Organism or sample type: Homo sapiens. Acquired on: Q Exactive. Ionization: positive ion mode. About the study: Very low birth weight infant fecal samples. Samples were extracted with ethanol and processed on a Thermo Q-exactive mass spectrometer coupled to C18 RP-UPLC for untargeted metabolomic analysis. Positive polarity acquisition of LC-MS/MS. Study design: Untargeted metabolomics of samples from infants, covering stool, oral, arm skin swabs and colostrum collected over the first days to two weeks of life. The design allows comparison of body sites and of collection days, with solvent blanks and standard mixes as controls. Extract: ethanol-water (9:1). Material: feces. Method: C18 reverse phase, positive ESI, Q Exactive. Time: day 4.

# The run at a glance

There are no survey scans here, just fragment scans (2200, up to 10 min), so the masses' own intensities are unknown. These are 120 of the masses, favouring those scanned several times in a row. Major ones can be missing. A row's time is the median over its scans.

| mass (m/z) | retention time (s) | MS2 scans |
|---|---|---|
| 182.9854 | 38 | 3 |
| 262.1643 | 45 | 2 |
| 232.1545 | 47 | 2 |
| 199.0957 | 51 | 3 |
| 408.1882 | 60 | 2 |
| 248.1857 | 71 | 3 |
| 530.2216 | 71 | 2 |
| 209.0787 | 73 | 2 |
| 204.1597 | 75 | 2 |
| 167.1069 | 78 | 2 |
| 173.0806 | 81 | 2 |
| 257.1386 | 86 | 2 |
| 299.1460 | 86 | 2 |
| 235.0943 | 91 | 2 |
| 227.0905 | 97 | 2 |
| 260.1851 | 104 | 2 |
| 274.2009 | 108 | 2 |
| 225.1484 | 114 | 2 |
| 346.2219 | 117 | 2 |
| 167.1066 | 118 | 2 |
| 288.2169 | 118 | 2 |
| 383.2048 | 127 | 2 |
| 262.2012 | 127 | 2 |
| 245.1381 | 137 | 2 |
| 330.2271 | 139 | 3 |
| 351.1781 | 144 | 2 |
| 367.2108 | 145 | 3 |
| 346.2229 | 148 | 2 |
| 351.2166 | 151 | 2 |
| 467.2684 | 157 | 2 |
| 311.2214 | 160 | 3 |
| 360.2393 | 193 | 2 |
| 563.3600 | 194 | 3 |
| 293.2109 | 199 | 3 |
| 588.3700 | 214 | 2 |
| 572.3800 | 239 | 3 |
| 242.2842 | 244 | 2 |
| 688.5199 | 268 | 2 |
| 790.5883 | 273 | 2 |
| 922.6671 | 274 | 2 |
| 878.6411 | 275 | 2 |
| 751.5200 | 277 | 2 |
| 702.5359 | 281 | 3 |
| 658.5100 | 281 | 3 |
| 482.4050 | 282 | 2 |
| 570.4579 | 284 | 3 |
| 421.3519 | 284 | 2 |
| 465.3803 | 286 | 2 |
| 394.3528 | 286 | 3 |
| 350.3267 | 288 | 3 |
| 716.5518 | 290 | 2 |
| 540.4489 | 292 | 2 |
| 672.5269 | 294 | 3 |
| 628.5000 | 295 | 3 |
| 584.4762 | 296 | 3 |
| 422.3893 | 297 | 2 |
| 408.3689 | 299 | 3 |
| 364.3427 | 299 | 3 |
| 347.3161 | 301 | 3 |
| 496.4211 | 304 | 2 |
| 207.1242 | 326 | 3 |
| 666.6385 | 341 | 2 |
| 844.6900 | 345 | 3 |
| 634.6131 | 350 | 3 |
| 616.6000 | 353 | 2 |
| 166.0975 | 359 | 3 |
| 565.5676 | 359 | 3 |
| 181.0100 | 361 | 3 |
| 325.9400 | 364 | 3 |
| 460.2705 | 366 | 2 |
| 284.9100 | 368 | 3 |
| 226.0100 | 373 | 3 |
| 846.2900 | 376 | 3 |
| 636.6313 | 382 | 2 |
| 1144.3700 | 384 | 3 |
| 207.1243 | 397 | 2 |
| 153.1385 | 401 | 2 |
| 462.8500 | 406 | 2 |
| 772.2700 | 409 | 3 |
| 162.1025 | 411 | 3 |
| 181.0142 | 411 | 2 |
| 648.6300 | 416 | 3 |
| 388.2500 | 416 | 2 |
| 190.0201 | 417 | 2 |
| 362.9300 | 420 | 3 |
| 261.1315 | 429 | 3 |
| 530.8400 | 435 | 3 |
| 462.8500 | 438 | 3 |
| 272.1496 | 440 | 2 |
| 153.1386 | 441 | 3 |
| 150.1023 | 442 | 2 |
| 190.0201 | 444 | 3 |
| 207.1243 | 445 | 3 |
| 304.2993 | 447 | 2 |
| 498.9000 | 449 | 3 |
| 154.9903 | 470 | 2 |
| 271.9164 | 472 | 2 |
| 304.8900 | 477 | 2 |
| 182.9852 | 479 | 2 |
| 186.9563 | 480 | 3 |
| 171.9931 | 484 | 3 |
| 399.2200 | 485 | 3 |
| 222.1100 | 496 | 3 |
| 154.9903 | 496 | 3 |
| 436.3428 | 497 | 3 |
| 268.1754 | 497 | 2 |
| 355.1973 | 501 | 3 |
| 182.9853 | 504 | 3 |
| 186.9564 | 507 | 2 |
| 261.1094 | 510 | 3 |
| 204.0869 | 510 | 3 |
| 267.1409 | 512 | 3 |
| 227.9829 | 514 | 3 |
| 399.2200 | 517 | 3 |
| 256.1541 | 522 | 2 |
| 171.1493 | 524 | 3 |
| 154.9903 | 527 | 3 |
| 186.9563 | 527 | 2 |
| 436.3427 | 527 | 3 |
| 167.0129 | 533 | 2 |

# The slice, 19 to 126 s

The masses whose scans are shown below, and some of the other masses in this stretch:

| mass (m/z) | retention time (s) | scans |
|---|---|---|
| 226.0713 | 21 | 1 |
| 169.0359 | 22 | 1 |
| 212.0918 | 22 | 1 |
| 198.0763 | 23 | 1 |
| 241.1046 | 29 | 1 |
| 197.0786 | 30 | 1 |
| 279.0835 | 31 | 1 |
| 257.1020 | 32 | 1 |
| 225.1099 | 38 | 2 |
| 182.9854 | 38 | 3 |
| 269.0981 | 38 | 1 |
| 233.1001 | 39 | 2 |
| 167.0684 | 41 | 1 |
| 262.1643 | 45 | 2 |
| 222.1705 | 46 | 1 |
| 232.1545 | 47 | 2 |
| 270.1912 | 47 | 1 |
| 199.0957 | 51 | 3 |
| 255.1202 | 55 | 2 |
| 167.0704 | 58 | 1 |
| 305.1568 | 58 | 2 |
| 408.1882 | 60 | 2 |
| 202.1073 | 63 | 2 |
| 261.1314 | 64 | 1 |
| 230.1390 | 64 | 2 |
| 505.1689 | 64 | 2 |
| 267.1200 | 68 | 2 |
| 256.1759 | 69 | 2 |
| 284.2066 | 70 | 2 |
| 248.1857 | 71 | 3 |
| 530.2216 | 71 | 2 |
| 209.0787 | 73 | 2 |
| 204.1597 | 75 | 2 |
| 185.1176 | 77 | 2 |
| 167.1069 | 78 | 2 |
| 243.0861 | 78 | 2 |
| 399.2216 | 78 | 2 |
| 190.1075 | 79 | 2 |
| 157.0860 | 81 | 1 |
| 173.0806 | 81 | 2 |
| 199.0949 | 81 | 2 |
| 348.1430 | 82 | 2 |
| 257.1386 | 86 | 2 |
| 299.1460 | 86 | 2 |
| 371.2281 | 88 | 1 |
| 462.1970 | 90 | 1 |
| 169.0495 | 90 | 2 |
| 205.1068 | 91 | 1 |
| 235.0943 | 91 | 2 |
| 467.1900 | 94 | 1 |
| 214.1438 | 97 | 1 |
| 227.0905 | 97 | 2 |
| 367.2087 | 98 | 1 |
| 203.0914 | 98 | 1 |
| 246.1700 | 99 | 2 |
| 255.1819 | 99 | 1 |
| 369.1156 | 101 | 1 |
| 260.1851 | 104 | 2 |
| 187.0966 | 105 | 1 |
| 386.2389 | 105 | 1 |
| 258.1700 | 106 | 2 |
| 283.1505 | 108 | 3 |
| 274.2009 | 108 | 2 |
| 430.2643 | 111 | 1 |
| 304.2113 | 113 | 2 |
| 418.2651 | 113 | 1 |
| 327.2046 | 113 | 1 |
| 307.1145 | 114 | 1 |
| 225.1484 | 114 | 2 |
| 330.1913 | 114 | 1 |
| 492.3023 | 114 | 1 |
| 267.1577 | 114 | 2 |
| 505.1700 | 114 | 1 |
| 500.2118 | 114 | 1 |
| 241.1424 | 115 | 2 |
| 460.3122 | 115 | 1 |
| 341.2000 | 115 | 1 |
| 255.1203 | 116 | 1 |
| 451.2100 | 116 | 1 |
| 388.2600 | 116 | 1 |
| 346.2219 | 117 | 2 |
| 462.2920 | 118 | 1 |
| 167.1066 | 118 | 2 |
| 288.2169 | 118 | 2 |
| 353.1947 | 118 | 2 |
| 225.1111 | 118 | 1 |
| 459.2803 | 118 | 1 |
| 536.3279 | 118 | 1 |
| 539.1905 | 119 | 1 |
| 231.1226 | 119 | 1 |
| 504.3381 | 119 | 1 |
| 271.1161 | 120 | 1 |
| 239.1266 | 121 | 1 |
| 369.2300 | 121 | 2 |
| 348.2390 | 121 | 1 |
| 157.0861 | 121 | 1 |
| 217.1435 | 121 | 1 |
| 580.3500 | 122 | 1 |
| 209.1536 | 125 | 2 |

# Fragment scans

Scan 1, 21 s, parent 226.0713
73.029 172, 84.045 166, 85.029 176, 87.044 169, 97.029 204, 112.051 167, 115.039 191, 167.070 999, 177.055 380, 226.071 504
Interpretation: Ion formula C10H12NO5+; adduct and structure open.
Assigned peaks:
  73.029 C3H5O2+ loss of C7H7NO3
  84.045 C4H6NO+ loss of C6H6O4
  85.029 C4H5O2+ loss of C6H7NO3
  87.044 C4H7O2+ loss of C6H5NO3
  97.029 C5H5O2+ loss of C5H7NO3
  115.039 C5H7O3+ loss of C5H5NO2
  167.070 C9H11O3+ loss of CHNO2
  226.071 C10H12NO5+ (precursor)

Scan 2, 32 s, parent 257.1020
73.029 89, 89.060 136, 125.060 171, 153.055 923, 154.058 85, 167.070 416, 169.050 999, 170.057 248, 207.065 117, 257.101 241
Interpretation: Ion formula probably C12H17O6+.
Assigned peaks:
  73.029 C3H5O2+ loss of C9H12O4
  89.060 C4H9O2+ loss of C8H8O4
  125.060 C7H9O2+ loss of C5H8O4
  153.055 C8H9O3+ loss of C4H8O3
  167.070 C9H11O3+ loss of C3H6O3
  169.050 C8H9O4+ loss of C4H8O2
  170.057 C8H10O4+•
  207.065 C11H11O4+
  257.101 C12H17O6+ (precursor)

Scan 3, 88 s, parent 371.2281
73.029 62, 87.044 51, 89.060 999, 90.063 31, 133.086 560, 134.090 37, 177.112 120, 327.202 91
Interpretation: Ion formula C16H35O9+; adduct and structure open. Likely class: Organooxygen compounds.
Assigned peaks:
  73.029 C3H5O2+
  87.044 C4H7O2+
  89.060 C4H9O2+
  133.086 C6H13O3+
  177.112 C8H17O4+ loss of C8H18O5
  327.202 C14H31O8+ loss of C2H4O

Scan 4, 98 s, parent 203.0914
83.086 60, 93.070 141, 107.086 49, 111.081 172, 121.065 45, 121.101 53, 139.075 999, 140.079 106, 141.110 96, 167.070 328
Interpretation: C9H15O5+; most likely C9H14O5 as [M+H]+. No structure assigned.
Assigned peaks:
  83.086 C6H11+ loss of C3H4O5
  93.070 C7H9+ loss of C2H6O5
  107.086 C8H11+ loss of CH4O5
  111.081 C7H11O+ loss of C2H4O4
  121.065 C8H9O+
  139.075 C8H11O2+ loss of CH2O2 + H2O
  167.070 C9H11O3+ loss of 2 H2O

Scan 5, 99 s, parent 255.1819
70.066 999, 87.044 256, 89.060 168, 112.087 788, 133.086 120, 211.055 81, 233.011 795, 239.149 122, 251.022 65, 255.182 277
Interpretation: Ion formula C12H23N4O2+; adduct and structure open. This ion alone may not settle the call.
Assigned peaks:
  70.066 C4H8N+ loss of C8H15N3O2
  87.044 C4H7O2+ loss of C8H16N4
  112.087 C5H10N3+ loss of C7H13NO2
  239.149 C11H19N4O2+ loss of CH4
  255.182 C12H23N4O2+ (precursor)

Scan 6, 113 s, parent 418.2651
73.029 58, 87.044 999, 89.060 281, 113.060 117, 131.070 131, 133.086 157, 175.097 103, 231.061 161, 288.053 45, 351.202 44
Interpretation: C17H40NO10+; most likely C17H36O10 as [M+NH4]+. No structure assigned.
Chance of each structure for C17H36O10 [M+NH4]+:
  COC(O)COCCOCCOCCOCCOCCOCCOCCO: 17%
  something else: 83%
Assigned peaks:
  73.029 C3H5O2+
  87.044 C4H7O2+
  89.060 C4H9O2+
  113.060 C6H9O2+
  131.070 C6H11O3+
  133.086 C6H13O3+
  175.097 C8H15O4+
  351.202 C16H31O8+

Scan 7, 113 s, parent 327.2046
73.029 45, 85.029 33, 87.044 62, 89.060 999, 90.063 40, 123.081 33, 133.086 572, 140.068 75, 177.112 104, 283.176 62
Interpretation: By mass alone: 89.060 C4H9O2+, 87.044 C4H7O2+.

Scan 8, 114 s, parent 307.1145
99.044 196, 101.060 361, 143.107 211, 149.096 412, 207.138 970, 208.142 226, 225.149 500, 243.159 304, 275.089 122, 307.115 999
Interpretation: Mass differences fit CH4O to 275.089. By mass alone: 149.096 C10H13O+.

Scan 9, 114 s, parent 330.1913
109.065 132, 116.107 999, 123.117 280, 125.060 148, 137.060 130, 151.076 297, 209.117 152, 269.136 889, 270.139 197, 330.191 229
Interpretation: Ion formula probably C16H28NO6+.
Assigned peaks:
  109.065 C7H9O+
  116.107 C6H14NO+
  123.117 C9H15+
  125.060 C7H9O2+
  137.060 C8H9O2+ loss of C8H19NO4
  151.076 C9H11O2+ loss of C7H17NO4
  209.117 C12H17O3+ loss of C4H11NO3
  330.191 C16H28NO6+ (precursor)

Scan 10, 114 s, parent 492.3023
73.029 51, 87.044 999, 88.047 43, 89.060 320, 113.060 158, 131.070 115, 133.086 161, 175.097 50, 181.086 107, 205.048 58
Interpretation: Tentatively OCCOCCOCCOCCOCCOOCCOCCOCCOCCOCCO or a related isomer (C20H42O12, [M+NH4]+). Likely class: Organooxygen compounds.
Chance of each structure for C20H42O12 [M+NH4]+:
  OCCOCCOCCOCCOCCOOCCOCCOCCOCCOCCO: 20%
  something else: 80%
Assigned peaks:
  73.029 C3H5O2+
  87.044 C4H7O2+
  89.060 C4H9O2+
  113.060 C6H9O2+
  131.070 C6H11O3+
  133.086 C6H13O3+
  175.097 C8H15O4+
  181.086 C10H13O3+

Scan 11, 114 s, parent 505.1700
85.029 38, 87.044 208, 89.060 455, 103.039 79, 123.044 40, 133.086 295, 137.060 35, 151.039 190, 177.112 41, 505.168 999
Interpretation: Ion formula probably C23H30NaO11+. This ion alone may not settle the call.
Assigned peaks:
  85.029 C4H5O2+
  87.044 C4H7O2+
  89.060 C4H9O2+
  103.039 C4H7O3+
  123.044 C7H7O2+
  133.086 C6H13O3+
  137.060 C8H9O2+
  151.039 C8H7O3+
  177.112 C8H17O4+
  505.168 C23H30NaO11+ (precursor)

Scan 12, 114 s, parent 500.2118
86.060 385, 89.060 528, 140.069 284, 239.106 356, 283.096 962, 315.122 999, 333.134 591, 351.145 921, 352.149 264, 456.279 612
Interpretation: Ion formula C23H34NO11+; adduct and structure open.

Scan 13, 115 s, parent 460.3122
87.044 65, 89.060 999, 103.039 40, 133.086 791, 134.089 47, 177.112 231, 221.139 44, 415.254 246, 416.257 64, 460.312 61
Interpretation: [M+NH4]+ of C20H42O10; best candidate, uncertain: PEG-10EO, CCOCCOCCOCCOCCOCCOCCOCCOCCOCCO. Likely class: Organooxygen compounds.
Chance of each structure for C20H42O10 [M+NH4]+:
  PEG-10EO, CCOCCOCCOCCOCCOCCOCCOCCOCCOCCO: 55%
  something else: 45%
Assigned peaks:
  87.044 C4H7O2+
  89.060 C4H9O2+
  133.086 C6H13O3+
  177.112 C8H17O4+
  221.139 C10H21O5+
  415.254 C18H39O10+ loss of C2H7N
  460.312 C20H46NO10+ (precursor)

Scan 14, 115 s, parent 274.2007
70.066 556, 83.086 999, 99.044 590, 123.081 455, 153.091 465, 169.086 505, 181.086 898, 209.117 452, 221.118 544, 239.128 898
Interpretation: Ion formula probably C14H28NO4+.
Assigned peaks:
  83.086 C6H11+ loss of C8H17NO4
  99.044 C5H7O2+ loss of C9H21NO2
  123.081 C8H11O+

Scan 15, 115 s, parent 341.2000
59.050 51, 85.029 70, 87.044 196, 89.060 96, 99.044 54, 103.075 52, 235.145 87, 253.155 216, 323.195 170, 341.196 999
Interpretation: By mass alone: 99.044 C5H7O2+, 89.060 C4H9O2+, 87.044 C4H7O2+, 85.029 C4H5O2+, 59.050 C3H7O+.

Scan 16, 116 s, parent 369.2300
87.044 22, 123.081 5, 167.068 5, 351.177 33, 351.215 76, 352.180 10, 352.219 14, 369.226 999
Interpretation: By mass alone: 123.081 C8H11O+, 87.044 C4H7O2+.

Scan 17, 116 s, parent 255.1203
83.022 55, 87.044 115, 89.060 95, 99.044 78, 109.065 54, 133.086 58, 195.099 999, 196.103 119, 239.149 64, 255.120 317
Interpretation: Ion formula probably C11H20NaO5+.
Assigned peaks:
  87.044 C4H7O2+ loss of C7H13NaO3
  89.060 C4H9O2+ loss of C7H11NaO3
  99.044 C5H7O2+ loss of C6H13NaO3
  109.065 C7H9O+
  133.086 C6H13O3+ loss of C5H7NaO2
  195.099 C9H16NaO3+ loss of C2H4O2
  255.120 C11H20NaO5+ (precursor)

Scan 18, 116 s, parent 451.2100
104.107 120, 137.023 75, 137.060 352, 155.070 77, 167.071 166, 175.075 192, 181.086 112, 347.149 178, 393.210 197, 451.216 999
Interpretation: By mass alone: 104.107 C5H14NO+.

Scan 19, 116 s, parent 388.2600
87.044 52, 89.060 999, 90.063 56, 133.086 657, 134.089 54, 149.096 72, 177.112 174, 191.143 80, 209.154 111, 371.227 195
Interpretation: By mass alone: 149.096 C10H13O+, 89.060 C4H9O2+, 87.044 C4H7O2+.

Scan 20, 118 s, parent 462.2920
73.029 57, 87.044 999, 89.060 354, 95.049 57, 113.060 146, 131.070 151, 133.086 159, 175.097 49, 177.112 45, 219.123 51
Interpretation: C19H44NO11+; most likely C19H40O11 as [M+NH4]+. No structure assigned. Likely class: Organooxygen compounds.
Chance of each structure for C19H40O11 [M+NH4]+:
  COC(O)COCCOCCOCCOCCOCCOCCOCCOCCO: 18%
  OCCOCCOCCOCCOCCOCCOCCOCCOCCOCO: 5%
  something else: 77%
Assigned peaks:
  73.029 C3H5O2+
  87.044 C4H7O2+
  89.060 C4H9O2+
  95.049 C6H7O+
  113.060 C6H9O2+
  131.070 C6H11O3+
  133.086 C6H13O3+
  175.097 C8H15O4+
  177.112 C8H17O4+
  219.123 C10H19O5+

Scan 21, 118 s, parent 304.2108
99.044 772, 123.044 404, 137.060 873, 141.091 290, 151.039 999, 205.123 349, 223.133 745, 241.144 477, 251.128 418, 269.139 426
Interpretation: No confident match or formula.

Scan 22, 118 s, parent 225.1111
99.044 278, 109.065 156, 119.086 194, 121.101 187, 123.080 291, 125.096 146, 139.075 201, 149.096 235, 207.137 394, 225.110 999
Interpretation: By mass alone: 121.101 C9H13+, 119.086 C9H11+.

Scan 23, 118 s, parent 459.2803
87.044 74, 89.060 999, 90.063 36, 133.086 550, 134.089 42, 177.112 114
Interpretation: Likely decaethylene glycol, OCCOCCOCCOCCOCCOCCOCCOCCOCCOCCO (C20H42O11, [M+H]+).
Chance of each structure for C20H42O11 [M+H]+:
  decaethylene glycol, OCCOCCOCCOCCOCCOCCOCCOCCOCCOCCO: 78%
  something else: 22%
Assigned peaks:
  87.044 C4H7O2+
  89.060 C4H9O2+ (piece *CCOCCO)
  133.086 C6H13O3+ (piece *CCOCCOCCO)
  177.112 C8H17O4+ (piece *CCOCCOCCOCCO)

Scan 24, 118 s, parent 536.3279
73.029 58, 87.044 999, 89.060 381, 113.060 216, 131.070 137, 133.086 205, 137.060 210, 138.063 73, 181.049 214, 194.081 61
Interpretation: C22H50NO13+; most likely C22H46O13 as [M+NH4]+. No structure assigned.
Assigned peaks:
  73.029 C3H5O2+
  87.044 C4H7O2+
  89.060 C4H9O2+
  113.060 C6H9O2+
  131.070 C6H11O3+
  133.086 C6H13O3+
  137.060 C8H9O2+
  181.049 C9H9O4+
  194.081 C10H12NO3+

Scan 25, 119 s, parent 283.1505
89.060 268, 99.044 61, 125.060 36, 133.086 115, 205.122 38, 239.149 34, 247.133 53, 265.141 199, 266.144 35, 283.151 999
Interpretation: Ion formula probably C13H24NaO5+. This scan alone may not settle the call.
Assigned peaks:
  89.060 C4H9O2+ loss of C9H15NaO3
  99.044 C5H7O2+ loss of C8H17NaO3
  125.060 C7H9O2+
  133.086 C6H13O3+ loss of C7H11NaO2
  205.122 C13H17O2+
  265.141 C13H22NaO4+ loss of H2O
  283.151 C13H24NaO5+ (precursor)

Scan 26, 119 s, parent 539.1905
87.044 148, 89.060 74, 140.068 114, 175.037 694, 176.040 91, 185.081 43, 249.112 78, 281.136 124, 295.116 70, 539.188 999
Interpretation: Ion formula probably C27H32NaO10+. This ion alone may not settle the call.
Assigned peaks:
  87.044 C4H7O2+
  89.060 C4H9O2+
  175.037 C8H8NaO3+
  185.081 C9H13O4+
  249.112 C14H17O4+
  281.136 C13H22NaO5+
  295.116 C13H20NaO6+
  539.188 C27H32NaO10+ (precursor)

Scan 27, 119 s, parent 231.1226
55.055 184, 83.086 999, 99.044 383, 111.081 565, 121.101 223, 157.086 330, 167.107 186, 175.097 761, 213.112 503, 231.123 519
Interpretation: C11H19O5+; most likely C11H18O5 as [M+H]+. No structure assigned.
Chance of each structure for C11H18O5 [M+H]+:
  8-(oxiran-2-ylmethoxy)-8-oxooctanoic acid, O=C(O)CCCCCCC(=O)OCC1CO1: 28%
  something else: 72%
Assigned peaks:
  55.055 C4H7+ loss of C7H12O5
  83.086 C6H11+ loss of C5H8O5
  99.044 C5H7O2+ loss of C6H12O3
  111.081 C7H11O+ loss of C4H8O4
  121.101 C9H13+ loss of C2H6O5
  157.086 C8H13O3+ loss of C3H6O2
  167.107 C10H15O2+ loss of CH2O2 + H2O
  175.097 C8H15O4+ loss of C3H4O
  213.112 C11H17O4+ loss of H2O
  231.123 C11H19O5+ (precursor)

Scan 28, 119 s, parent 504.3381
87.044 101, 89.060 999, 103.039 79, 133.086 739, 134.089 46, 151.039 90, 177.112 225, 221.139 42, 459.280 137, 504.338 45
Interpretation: [M+NH4]+ of C22H46O11; best candidate, uncertain: CCOCCOCCOCCOCCOCCOCCOCCOCCOCCOCCO. Likely class: Organooxygen compounds.
Chance of each structure for C22H46O11 [M+NH4]+:
  CCOCCOCCOCCOCCOCCOCCOCCOCCOCCOCCO: 63%
  OCCOCCOCCOCCOCCCCOCCOCCOCCOCCOCCO: 3%
  something else: 34%
Assigned peaks:
  87.044 C4H7O2+
  89.060 C4H9O2+
  103.039 C4H7O3+
  133.086 C6H13O3+
  151.039 C8H7O3+
  177.112 C8H17O4+
  221.139 C10H21O5+
  459.280 C20H43O11+ loss of C2H7N
  504.338 C22H50NO11+ (precursor)

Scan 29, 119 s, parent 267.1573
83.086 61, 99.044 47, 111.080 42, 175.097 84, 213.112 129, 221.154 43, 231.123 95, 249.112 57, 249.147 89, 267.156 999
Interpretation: Ion formula probably C13H24NaO4+. This scan alone may not settle the call.
Assigned peaks:
  83.086 C6H11+ loss of C7H13NaO4
  99.044 C5H7O2+ loss of C8H17NaO2
  111.080 C7H11O+ loss of C6H13NaO3
  175.097 C8H15O4+ loss of C5H9Na
  249.147 C13H22NaO3+ loss of H2O
  267.156 C13H24NaO4+ (precursor)

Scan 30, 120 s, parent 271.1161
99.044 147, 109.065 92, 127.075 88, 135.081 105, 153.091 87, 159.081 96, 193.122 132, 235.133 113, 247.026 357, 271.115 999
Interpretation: Unknown.

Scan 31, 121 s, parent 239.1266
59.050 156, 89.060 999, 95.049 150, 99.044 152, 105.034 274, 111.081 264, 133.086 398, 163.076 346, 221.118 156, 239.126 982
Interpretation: Candidate ion formulas, none certain: C13H19O4+ 0.83. The first would be C13H18O4 as [M+H]+. Under C13H19O4+: assigned ions: 221.118 C13H17O3+, 163.076 C10H11O2+, 133.086 C6H13O3+, 111.081 C7H11O+, 105.034 C7H5O+, 99.044 C5H7O2+, 95.049 C6H7O+, 89.060 C4H9O2+, 59.050 C3H7O+.

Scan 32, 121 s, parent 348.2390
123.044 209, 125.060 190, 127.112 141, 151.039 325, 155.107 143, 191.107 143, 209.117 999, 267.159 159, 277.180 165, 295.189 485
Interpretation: C17H34NO6+; most likely C17H30O6 as [M+NH4]+. No structure assigned.
Assigned peaks:
  123.044 C7H7O2+
  125.060 C7H9O2+
  127.112 C8H15O+
  151.039 C8H7O3+
  155.107 C9H15O2+ loss of C8H19NO4
  191.107 C12H15O2+
  267.159 C15H23O4+
  277.180 C17H25O3+
  295.189 C17H27O4+ loss of 2 H2O + NH3

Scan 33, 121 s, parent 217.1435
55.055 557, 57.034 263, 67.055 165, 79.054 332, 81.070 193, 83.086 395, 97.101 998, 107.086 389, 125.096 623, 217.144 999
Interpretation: Tentatively the lipid MG 8:0;O (C11H22O5, [M+H-H2O]+).
Assigned peaks:
  55.055 C4H7+ loss of C7H14O4
  57.034 C3H5O+ loss of C8H16O3
  67.055 C5H7+ loss of C6H14O4
  79.054 C6H7+
  81.070 C6H9+ loss of C5H12O4
  83.086 C6H11+ loss of C5H10O4
  97.101 C7H13+ loss of C4H8O4
  107.086 C8H11+
  125.096 C8H13O+ loss of C3H8O3
  217.144 C11H21O4+ (precursor)

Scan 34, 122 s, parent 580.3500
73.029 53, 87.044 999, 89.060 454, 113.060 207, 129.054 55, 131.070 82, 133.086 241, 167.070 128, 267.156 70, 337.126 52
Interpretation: Ion formula probably C24H54NO14+. Likely class: Organooxygen compounds.
Chance of each structure for C24H50O14 [M+NH4]+:
  OCCOCCOCCOCCOCCOCCOCCOCCOCCOCCOCCOCCOO: 20%
  OCCOCCOCCOCCOCCOCCOOCCOCCOCCOCCOCCOCCO: 4%
  something else: 76%
Assigned peaks:
  73.029 C3H5O2+
  87.044 C4H7O2+
  89.060 C4H9O2+
  113.060 C6H9O2+
  129.054 C6H9O3+
  131.070 C6H11O3+
  133.086 C6H13O3+
  167.070 C9H11O3+

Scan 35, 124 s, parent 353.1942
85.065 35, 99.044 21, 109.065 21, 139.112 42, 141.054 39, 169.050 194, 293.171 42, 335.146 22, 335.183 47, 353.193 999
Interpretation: Comes out with scan 32, and the two masses fit one molecule, C17H30O6, as [M+NH4]+ there and [M+Na]+ here. So this ion is probably C17H30NaO6+.
Assigned peaks:
  85.065 C5H9O+
  99.044 C5H7O2+
  109.065 C7H9O+
  139.112 C9H15O+
  141.054 C7H9O3+
  169.050 C8H9O4+
  293.171 C15H26NaO4+ loss of C2H4O2
  335.183 C17H28NaO5+ loss of H2O
  353.193 C17H30NaO6+ (precursor)

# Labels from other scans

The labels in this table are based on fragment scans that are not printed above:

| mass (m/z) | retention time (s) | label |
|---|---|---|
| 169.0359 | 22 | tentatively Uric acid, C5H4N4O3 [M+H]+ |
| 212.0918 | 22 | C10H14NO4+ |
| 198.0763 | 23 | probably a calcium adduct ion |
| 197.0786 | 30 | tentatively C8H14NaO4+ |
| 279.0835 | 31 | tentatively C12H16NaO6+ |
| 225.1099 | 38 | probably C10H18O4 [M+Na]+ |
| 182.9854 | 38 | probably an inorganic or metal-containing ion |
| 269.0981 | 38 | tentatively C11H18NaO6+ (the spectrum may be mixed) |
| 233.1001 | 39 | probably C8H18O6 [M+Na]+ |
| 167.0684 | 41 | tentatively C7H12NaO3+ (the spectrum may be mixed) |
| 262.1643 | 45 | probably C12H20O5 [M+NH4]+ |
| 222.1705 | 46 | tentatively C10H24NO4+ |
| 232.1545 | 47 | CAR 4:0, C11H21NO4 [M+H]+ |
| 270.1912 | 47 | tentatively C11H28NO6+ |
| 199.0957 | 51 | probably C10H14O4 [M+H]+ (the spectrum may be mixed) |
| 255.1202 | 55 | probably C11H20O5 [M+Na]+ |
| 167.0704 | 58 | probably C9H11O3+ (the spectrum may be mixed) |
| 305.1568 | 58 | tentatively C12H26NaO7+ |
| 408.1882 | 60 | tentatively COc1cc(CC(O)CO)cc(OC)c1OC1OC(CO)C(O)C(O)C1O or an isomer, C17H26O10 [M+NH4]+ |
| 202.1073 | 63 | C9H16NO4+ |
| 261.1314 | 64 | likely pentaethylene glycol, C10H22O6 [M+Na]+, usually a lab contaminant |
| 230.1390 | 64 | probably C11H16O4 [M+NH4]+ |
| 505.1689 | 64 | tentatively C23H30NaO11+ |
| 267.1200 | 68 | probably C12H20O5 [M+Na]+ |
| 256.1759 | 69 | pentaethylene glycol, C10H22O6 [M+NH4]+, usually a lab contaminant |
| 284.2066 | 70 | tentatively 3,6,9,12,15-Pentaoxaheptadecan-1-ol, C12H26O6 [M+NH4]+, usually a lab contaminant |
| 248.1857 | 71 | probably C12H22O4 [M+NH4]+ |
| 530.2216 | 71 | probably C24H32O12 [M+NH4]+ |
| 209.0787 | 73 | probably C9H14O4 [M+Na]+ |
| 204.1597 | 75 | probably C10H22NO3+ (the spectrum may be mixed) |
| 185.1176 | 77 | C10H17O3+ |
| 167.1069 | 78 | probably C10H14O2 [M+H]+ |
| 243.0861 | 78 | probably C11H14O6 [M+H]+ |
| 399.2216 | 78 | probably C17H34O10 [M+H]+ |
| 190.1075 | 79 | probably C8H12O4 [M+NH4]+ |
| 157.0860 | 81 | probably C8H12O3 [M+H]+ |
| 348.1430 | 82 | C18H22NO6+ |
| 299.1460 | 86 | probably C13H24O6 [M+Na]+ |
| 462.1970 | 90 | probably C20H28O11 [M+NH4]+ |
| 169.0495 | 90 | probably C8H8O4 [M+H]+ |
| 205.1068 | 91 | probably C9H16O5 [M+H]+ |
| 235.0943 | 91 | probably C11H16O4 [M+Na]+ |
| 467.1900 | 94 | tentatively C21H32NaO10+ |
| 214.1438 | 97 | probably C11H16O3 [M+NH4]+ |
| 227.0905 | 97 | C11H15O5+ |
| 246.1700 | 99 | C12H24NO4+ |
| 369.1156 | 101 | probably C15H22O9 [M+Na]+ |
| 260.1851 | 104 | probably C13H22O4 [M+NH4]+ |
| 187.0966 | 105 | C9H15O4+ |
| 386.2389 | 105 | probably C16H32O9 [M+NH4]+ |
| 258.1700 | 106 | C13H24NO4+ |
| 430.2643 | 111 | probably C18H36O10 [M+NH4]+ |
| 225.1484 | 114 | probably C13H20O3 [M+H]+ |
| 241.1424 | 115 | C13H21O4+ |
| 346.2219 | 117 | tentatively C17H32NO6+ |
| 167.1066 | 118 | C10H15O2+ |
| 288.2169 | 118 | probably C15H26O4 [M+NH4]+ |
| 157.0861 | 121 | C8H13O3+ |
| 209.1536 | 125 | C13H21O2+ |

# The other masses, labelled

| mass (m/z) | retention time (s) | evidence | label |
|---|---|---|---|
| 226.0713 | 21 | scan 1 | C10H12NO5+ |
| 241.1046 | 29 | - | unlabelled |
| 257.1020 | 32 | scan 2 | tentatively C12H17O6+ |
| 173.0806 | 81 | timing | probably [M+H]+ of the molecule that gives 190.1075 (C8H12O4) |
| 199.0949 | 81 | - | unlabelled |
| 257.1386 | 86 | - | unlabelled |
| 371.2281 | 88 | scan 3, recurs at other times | C16H35O9+ (perhaps background, or a peak's tail) |
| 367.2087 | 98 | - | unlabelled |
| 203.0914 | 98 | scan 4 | probably C9H14O5 [M+H]+ |
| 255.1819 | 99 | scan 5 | probably C12H23N4O2+ |
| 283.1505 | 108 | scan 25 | tentatively C13H24NaO5+ |
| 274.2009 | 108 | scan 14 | tentatively C14H28NO4+ |
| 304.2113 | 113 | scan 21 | unlabelled |
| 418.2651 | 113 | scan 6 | probably C17H36O10 [M+NH4]+ |
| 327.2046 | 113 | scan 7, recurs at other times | unlabelled (perhaps background, or a peak's tail) |
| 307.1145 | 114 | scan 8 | unlabelled |
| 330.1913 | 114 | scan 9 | tentatively C16H28NO6+ |
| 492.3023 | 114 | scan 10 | tentatively OCCOCCOCCOCCOCCOOCCOCCOCCOCCOCCO or an isomer, C20H42O12 [M+NH4]+, usually a lab contaminant |
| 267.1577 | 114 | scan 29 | tentatively C13H24NaO4+ |
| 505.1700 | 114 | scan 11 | tentatively C23H30NaO11+ |
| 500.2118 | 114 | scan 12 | probably C23H34NO11+ |
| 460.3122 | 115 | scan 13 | tentatively PEG-10EO, C20H42O10 [M+NH4]+, usually a lab contaminant |
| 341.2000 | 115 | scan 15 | unlabelled |
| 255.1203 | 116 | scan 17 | tentatively C11H20NaO5+ |
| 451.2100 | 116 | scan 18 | unlabelled |
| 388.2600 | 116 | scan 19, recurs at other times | unlabelled (perhaps background, or a peak's tail) |
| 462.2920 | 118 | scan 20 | probably C19H40O11 [M+NH4]+ |
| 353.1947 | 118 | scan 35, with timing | probably [M+Na]+ of the molecule that gives 348.2390 (C17H30O6) |
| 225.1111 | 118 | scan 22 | unlabelled |
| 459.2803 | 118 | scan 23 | likely decaethylene glycol, C20H42O11 [M+H]+, usually a lab contaminant |
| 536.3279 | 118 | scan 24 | probably C22H46O13 [M+NH4]+, in a PEG-type series, so probably a contaminant |
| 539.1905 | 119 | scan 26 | tentatively C27H32NaO10+ |
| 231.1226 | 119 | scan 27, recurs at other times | probably C11H18O5 [M+H]+ (perhaps background, or a peak's tail) |
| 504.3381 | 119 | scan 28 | tentatively CCOCCOCCOCCOCCOCCOCCOCCOCCOCCOCCO, C22H46O11 [M+NH4]+, usually a lab contaminant |
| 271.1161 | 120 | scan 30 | unlabelled |
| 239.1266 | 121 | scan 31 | unlabelled |
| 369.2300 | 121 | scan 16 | unlabelled |
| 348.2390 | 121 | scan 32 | probably C17H30O6 [M+NH4]+ |
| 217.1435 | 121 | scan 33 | tentatively MG 8:0;O, C11H22O5 [M+H-H2O]+ |
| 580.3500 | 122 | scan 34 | tentatively C24H54NO14+ |

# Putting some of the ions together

- At 79 s, 2 masses probably come from one molecule, C8H12O4: 190.1075 [M+NH4]+ and 173.0806 [M+H]+.
- At 121 s, 2 masses probably come from one molecule, C17H30O6: 348.2390 [M+NH4]+ and 353.1947 [M+Na]+.